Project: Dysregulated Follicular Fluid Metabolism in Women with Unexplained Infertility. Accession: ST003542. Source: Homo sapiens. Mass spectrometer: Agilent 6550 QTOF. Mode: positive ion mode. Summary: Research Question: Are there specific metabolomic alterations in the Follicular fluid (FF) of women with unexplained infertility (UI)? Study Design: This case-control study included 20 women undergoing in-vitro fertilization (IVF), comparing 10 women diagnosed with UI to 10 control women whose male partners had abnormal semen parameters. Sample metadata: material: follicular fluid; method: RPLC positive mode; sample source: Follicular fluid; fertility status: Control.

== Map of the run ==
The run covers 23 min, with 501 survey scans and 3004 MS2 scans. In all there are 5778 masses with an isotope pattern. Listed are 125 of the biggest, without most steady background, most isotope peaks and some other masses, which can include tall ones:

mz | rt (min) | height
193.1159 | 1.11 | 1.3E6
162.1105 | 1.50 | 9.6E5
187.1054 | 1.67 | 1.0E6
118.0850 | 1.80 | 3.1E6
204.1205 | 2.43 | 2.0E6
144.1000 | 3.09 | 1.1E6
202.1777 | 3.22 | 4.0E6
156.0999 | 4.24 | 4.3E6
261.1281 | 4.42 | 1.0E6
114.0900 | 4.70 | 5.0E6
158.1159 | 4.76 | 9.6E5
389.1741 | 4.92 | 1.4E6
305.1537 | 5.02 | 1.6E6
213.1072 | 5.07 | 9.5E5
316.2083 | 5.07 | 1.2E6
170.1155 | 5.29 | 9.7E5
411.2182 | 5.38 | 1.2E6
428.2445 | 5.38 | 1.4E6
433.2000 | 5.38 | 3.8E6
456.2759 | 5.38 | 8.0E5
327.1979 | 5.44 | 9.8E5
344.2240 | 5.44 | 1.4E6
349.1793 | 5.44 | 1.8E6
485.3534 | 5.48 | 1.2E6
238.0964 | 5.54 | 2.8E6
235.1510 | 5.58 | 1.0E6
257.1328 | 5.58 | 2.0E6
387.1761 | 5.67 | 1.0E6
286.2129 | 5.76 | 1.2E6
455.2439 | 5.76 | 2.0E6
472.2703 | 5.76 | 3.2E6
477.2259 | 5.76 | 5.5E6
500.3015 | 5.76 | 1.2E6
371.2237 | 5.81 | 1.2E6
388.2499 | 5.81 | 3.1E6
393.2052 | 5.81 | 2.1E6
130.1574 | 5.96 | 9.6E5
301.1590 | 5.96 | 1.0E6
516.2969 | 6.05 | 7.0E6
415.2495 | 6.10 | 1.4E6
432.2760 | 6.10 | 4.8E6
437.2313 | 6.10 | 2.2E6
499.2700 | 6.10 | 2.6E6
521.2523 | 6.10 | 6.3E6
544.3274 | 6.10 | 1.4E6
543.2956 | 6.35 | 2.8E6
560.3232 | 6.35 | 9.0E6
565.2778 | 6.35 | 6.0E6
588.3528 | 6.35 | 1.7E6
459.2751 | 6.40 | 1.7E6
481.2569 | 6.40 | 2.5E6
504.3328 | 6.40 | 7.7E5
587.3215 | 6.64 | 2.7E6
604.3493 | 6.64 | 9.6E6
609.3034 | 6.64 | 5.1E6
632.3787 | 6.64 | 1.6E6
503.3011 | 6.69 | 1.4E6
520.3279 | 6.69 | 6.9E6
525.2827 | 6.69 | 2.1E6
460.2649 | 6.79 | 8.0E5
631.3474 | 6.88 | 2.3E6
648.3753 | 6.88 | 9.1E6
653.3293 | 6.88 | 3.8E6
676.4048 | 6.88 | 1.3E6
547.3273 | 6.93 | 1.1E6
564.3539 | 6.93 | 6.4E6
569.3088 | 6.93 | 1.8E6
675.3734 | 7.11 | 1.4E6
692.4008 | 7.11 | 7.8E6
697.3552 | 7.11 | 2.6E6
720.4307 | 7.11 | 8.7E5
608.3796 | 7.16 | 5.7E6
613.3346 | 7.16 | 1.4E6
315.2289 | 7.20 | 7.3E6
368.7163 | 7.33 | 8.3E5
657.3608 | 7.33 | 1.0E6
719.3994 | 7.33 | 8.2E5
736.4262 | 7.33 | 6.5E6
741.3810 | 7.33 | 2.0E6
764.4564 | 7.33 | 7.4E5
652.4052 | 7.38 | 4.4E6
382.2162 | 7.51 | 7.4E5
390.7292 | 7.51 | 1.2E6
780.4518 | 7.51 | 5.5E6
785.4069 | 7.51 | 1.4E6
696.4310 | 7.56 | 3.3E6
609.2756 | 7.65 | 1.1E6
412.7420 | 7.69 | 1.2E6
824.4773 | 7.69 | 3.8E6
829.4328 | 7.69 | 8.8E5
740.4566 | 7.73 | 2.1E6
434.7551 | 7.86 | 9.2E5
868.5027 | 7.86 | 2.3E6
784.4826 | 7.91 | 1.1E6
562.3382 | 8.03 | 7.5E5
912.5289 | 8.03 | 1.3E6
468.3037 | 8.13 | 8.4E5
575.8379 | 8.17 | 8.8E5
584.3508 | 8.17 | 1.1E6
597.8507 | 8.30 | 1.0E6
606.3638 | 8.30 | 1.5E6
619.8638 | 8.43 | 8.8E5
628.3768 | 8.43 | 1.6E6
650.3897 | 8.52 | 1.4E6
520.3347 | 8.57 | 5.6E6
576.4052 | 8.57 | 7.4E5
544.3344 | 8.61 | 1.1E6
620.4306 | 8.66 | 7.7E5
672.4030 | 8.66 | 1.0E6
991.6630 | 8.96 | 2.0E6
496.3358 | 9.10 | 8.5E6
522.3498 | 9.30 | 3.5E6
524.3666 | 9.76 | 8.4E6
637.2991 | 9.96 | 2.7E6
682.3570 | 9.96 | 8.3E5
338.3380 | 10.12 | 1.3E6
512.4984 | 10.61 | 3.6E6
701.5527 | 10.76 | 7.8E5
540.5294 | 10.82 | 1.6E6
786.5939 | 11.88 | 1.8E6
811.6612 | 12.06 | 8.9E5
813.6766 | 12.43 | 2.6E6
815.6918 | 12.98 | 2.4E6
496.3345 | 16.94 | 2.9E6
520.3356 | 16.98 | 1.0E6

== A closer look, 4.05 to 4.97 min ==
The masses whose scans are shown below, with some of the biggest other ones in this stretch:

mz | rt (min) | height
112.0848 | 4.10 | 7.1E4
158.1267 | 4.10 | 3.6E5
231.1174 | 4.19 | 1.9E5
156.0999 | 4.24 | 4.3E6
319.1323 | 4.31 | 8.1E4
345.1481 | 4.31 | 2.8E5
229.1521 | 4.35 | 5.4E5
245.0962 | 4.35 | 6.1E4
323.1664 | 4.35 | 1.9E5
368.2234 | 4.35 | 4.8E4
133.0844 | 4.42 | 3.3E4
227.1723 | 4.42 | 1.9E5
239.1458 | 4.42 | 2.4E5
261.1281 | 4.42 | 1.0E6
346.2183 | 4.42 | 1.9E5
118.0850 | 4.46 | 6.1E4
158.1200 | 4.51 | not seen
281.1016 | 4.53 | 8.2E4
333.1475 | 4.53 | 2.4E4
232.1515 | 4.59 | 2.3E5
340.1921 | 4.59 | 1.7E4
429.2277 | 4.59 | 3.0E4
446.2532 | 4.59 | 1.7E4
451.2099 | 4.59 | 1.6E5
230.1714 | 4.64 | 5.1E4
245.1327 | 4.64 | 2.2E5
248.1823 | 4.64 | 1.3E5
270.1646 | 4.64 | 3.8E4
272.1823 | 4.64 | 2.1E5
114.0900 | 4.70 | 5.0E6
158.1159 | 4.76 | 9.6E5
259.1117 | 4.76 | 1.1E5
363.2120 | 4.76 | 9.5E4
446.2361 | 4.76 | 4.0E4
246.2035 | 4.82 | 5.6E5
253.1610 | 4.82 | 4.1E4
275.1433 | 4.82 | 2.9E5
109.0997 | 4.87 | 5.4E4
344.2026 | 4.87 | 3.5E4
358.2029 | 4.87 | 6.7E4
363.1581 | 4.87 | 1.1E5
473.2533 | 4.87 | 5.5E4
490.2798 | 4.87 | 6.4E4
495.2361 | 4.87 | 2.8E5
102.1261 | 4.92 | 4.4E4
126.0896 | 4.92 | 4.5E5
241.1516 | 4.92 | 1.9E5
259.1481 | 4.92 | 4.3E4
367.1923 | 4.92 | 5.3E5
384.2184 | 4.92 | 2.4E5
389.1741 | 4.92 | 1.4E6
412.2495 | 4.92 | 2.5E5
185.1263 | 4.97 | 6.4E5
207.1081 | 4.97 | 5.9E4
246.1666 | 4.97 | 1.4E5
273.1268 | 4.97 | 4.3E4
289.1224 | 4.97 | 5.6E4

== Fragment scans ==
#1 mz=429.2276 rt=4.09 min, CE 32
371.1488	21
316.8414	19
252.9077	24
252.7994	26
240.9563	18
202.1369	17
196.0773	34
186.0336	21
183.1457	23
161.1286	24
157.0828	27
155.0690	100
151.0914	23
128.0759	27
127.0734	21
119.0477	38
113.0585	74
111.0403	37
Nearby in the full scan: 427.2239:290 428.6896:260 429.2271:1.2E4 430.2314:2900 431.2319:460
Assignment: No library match. No confident formula.

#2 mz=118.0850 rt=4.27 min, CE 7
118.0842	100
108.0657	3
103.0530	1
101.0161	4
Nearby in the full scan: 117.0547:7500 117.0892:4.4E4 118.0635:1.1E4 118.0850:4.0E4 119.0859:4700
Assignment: Ion formula probably C5H12NO2+.

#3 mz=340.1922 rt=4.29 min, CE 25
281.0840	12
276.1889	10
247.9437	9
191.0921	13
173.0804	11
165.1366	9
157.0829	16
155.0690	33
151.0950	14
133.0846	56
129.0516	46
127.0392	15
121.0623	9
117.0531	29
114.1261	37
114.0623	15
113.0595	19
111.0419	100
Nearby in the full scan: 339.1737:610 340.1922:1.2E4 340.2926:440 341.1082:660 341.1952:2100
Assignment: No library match. No confident formula. Small ions: 117.0531 C5H9O3+, 114.1261 C7H16N+, 113.0595 C6H9O2+.

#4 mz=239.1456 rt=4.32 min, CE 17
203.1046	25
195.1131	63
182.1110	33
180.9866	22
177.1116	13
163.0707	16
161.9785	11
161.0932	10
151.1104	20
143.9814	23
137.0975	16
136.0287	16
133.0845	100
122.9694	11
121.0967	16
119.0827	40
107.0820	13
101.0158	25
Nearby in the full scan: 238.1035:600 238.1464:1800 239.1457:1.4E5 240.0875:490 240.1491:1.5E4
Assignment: Ion formula probably C13H20NO3+. The selected precursor is its M+1 isotope peak.

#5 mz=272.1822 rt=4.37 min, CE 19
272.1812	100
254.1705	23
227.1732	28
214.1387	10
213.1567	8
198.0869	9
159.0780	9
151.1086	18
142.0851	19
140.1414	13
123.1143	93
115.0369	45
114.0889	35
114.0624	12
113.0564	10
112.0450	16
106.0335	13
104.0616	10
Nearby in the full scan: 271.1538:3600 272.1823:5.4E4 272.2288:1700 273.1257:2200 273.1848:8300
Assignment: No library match. No confident formula. Neutral losses: H2O to 254.1705, C5H8O4 to 140.1414. Small ions: 140.1414 C9H18N+.

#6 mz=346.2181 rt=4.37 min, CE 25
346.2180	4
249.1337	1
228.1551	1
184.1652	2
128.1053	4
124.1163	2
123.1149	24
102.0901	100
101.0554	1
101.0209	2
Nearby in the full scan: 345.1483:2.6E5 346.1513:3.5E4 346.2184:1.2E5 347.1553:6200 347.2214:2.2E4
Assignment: Ion C17H32NO6+, likely [M+H]+ of C17H31NO6; structure open. Estimated probability 0.98.
Possible structures for C17H31NO6 [M+H]+ (probability):
  CC1(C)CC(OC(=O)CCC(=O)OCCO)CC(C)(C)N1CCO (in silico): 16%
  CC1(C)CC(OCCOC(=O)CCC(=O)O)CC(C)(C)N1CCO (in silico): 5%
  other: 79%
Peak formulas, by exact mass:
  102.0901 C5H12NO+
  123.1149 C9H15+
  346.2180 C17H32NO6+ precursor

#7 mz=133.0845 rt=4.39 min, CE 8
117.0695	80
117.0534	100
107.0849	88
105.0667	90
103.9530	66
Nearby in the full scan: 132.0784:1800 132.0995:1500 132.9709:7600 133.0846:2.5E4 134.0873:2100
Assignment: Ion formula probably C6H13O3+.

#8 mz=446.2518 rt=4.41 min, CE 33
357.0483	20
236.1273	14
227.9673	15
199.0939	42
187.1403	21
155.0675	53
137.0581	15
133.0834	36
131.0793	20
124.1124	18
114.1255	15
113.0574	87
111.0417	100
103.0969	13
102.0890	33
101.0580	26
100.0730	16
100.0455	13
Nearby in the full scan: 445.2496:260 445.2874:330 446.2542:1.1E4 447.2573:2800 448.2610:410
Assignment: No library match. No confident formula. Small ions: 103.0969 C3H11N4+.

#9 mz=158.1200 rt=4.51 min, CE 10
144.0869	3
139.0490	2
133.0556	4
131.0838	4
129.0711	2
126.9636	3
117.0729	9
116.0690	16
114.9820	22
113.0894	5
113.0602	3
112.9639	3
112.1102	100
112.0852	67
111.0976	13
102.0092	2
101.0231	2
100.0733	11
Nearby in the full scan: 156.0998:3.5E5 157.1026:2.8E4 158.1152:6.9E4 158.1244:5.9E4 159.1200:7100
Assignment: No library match. No confident formula.

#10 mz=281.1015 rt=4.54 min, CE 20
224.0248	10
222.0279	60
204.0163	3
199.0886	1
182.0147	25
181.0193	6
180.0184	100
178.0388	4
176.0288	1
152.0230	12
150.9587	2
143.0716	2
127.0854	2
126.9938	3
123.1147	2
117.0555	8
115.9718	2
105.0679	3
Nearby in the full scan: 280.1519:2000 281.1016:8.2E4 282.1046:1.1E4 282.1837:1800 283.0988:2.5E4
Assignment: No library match. Candidate ion formulas, none certain: C15H13N4O2+, score 0.38. Neutral losses: C3H9N to 222.0279.

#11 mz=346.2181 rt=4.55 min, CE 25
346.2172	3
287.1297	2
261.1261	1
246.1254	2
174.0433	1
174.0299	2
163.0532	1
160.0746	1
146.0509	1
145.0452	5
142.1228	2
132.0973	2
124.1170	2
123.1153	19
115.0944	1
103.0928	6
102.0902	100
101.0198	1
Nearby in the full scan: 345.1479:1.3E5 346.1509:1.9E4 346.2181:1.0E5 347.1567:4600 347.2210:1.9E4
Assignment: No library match. Candidate ion formulas, none certain: C17H32NO6+, score 0.23. Small ions: 123.1153 C9H15+.

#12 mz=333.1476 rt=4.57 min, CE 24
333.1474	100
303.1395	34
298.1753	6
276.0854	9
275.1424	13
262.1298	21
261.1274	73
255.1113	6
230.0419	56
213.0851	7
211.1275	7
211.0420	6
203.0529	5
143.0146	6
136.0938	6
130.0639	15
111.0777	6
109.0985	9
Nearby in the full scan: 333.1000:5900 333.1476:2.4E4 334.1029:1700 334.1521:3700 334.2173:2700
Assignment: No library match. No confident formula. Small ions: 130.0639 C9H8N+.

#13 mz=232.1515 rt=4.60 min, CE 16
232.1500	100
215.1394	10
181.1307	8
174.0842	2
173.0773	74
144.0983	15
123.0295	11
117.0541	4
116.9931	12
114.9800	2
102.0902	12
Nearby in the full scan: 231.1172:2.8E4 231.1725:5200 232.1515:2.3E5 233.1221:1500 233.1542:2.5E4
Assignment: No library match. No confident formula. Neutral losses: C3H9N to 173.0773.

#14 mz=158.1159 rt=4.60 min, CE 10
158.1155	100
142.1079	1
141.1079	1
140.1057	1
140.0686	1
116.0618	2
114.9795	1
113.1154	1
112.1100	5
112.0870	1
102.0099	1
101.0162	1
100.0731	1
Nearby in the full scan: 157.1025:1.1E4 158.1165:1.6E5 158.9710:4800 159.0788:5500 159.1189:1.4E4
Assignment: Ion formula probably C8H16NO2+.

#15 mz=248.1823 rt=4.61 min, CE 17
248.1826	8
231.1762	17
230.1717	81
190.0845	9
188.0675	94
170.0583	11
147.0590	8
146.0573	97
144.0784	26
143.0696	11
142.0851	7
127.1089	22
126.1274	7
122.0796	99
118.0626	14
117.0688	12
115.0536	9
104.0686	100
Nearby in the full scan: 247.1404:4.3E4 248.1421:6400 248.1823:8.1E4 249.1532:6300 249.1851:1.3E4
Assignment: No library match. No confident formula. Neutral losses: H2O to 230.1717. Small ions: 122.0796 C4H12NO3+.

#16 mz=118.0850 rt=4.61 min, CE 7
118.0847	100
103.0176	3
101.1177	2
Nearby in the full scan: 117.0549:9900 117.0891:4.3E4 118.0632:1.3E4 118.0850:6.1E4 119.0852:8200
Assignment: The ion is C5H12NO2+. This scan alone may not settle the call.

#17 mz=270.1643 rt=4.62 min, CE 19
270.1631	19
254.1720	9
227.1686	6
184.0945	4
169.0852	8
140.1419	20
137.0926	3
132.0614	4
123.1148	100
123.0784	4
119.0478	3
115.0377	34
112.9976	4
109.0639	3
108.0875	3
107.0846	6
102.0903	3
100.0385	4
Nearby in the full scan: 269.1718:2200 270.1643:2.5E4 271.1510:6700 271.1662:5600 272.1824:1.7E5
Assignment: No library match. No confident formula. Small ions: 140.1419 C9H18N+, 107.0846 C8H11+.

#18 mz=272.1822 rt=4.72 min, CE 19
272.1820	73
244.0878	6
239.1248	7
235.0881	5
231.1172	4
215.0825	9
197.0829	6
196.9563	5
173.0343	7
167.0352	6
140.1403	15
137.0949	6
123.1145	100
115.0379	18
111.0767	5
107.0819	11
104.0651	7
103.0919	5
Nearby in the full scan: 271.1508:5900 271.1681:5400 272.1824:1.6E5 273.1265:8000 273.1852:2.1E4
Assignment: Ion formula probably C14H26NO4+. This scan alone may not settle the call. Much of the strong signal is not assigned to this ion.

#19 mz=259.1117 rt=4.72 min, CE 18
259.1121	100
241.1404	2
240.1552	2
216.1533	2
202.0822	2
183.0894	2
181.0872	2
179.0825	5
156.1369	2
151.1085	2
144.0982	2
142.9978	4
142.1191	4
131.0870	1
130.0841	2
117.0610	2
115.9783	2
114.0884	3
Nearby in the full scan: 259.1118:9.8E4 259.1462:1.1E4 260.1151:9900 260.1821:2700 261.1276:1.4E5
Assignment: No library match. No confident formula.

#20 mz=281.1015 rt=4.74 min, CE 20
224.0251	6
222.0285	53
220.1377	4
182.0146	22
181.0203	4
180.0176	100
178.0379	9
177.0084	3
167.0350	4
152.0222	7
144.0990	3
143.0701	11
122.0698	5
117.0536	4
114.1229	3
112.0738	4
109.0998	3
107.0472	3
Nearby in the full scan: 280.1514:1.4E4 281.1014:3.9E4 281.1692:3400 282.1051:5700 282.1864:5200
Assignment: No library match. Candidate ion formulas, none certain: C15H13N4O2+, score 0.70. Top candidate: [M+H]+ of C15H12N4O2. Neutral losses: C3H9N to 222.0285.

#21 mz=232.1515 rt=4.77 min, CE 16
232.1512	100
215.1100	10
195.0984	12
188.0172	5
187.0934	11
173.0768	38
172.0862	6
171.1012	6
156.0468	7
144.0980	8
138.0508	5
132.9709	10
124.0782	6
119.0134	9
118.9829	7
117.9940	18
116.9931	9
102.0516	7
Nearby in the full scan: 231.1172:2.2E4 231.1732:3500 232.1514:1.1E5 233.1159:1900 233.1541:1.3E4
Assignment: The ion is C11H22NO4+. This scan alone may not settle the call.

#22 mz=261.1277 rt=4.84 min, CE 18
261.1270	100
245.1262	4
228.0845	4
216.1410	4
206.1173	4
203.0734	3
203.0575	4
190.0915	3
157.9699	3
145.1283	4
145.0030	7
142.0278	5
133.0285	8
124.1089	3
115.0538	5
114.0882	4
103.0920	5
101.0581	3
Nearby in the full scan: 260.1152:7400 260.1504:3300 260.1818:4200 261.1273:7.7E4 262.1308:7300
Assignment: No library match. No confident formula. Small ions: 115.0538 C9H7+.

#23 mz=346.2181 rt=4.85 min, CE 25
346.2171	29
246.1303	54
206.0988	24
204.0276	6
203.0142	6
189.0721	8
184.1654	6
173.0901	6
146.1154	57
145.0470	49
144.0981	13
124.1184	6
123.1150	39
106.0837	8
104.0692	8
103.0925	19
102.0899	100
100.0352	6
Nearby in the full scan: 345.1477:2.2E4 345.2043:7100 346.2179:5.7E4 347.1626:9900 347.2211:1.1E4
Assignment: Ion formula probably C17H32NO6+. The call may need more than this one scan. Estimated probability 0.69.
Peak formulas, by exact mass:
  123.1150 C9H15+
  246.1303 C11H20NO5+ (loss of C6H12O)
  346.2171 C17H32NO6+ precursor

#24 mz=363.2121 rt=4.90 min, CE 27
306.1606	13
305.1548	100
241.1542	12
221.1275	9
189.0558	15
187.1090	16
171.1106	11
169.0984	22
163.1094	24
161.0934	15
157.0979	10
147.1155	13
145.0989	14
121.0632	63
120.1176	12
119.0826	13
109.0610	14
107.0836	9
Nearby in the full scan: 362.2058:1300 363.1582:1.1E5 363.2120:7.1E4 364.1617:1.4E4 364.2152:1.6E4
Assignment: The ion is C21H31O5+. This scan alone may not settle the call. The spectrum may be mixed.

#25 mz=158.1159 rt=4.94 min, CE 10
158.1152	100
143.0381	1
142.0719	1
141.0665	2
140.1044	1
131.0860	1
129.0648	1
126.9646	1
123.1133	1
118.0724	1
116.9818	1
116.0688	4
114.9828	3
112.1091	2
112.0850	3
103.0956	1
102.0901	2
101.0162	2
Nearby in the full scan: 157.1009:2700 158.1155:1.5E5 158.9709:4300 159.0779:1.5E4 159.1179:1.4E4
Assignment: Ion formula probably C8H16NO2+.

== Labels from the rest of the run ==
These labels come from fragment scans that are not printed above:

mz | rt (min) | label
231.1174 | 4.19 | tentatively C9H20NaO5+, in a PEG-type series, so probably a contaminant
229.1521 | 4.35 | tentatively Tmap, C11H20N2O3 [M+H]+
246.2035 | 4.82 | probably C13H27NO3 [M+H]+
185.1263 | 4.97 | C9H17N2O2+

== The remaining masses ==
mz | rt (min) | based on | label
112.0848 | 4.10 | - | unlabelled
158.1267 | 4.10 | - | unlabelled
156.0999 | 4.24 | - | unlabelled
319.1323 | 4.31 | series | likely a PEG-type polymer or detergent, one of a series 44.026 Da apart in neutral mass
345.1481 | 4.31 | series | likely a PEG-type polymer or detergent, one of a series 44.026 Da apart in neutral mass
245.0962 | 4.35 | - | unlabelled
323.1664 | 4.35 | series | likely a PEG-type polymer or detergent, one of a series 44.026 Da apart in neutral mass
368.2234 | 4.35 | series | likely a PEG-type polymer or detergent, one of a series 44.026 Da apart in neutral mass
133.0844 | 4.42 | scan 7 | tentatively C6H13O3+
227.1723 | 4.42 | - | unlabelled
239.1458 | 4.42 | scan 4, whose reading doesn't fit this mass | likely a PEG-type polymer or detergent, one of a series 44.026 Da apart in neutral mass
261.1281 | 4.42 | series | likely a PEG-type polymer or detergent, one of a series 44.026 Da apart in neutral mass
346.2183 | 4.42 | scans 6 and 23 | probably C17H31NO6 [M+H]+
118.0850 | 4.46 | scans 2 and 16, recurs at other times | tentatively C5H12NO2+ (perhaps background, or a peak's tail)
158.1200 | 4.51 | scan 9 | unlabelled
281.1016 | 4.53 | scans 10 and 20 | unlabelled
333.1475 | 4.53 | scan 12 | unlabelled
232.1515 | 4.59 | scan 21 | probably C11H22NO4+
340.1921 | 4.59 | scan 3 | unlabelled
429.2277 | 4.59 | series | likely a PEG-type polymer or detergent, one of a series 44.026 Da apart in neutral mass
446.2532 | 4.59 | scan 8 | unlabelled
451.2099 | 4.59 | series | likely a PEG-type polymer or detergent, one of a series 44.026 Da apart in neutral mass
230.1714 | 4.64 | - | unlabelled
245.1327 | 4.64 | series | likely a PEG-type polymer or detergent, one of a series 44.026 Da apart in neutral mass
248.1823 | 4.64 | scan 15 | unlabelled
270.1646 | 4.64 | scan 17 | unlabelled
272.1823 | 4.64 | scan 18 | tentatively C14H26NO4+ (the spectrum may be mixed)
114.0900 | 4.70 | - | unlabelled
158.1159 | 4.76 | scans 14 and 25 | tentatively C8H16NO2+
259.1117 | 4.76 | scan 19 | unlabelled
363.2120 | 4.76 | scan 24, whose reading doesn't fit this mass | unlabelled
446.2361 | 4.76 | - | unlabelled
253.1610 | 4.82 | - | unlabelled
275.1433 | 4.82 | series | likely a PEG-type polymer or detergent, one of a series 44.026 Da apart in neutral mass
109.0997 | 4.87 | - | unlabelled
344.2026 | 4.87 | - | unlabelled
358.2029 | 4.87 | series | likely a PEG-type polymer or detergent, one of a series 44.026 Da apart in neutral mass
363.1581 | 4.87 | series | likely a PEG-type polymer or detergent, one of a series 44.026 Da apart in neutral mass
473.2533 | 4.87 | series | likely a PEG-type polymer or detergent, one of a series 44.026 Da apart in neutral mass
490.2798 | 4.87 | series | likely a PEG-type polymer or detergent, one of a series 44.026 Da apart in neutral mass
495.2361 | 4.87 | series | likely a PEG-type polymer or detergent, one of a series 44.026 Da apart in neutral mass
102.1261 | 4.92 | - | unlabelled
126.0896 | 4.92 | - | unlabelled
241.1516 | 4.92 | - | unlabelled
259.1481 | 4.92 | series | likely a PEG-type polymer or detergent, one of a series 44.026 Da apart in neutral mass
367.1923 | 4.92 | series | likely a PEG-type polymer or detergent, one of a series 44.026 Da apart in neutral mass
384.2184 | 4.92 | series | likely a PEG-type polymer or detergent, one of a series 44.026 Da apart in neutral mass
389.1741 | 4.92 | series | likely a PEG-type polymer or detergent, one of a series 44.026 Da apart in neutral mass
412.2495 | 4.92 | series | likely a PEG-type polymer or detergent, one of a series 44.026 Da apart in neutral mass
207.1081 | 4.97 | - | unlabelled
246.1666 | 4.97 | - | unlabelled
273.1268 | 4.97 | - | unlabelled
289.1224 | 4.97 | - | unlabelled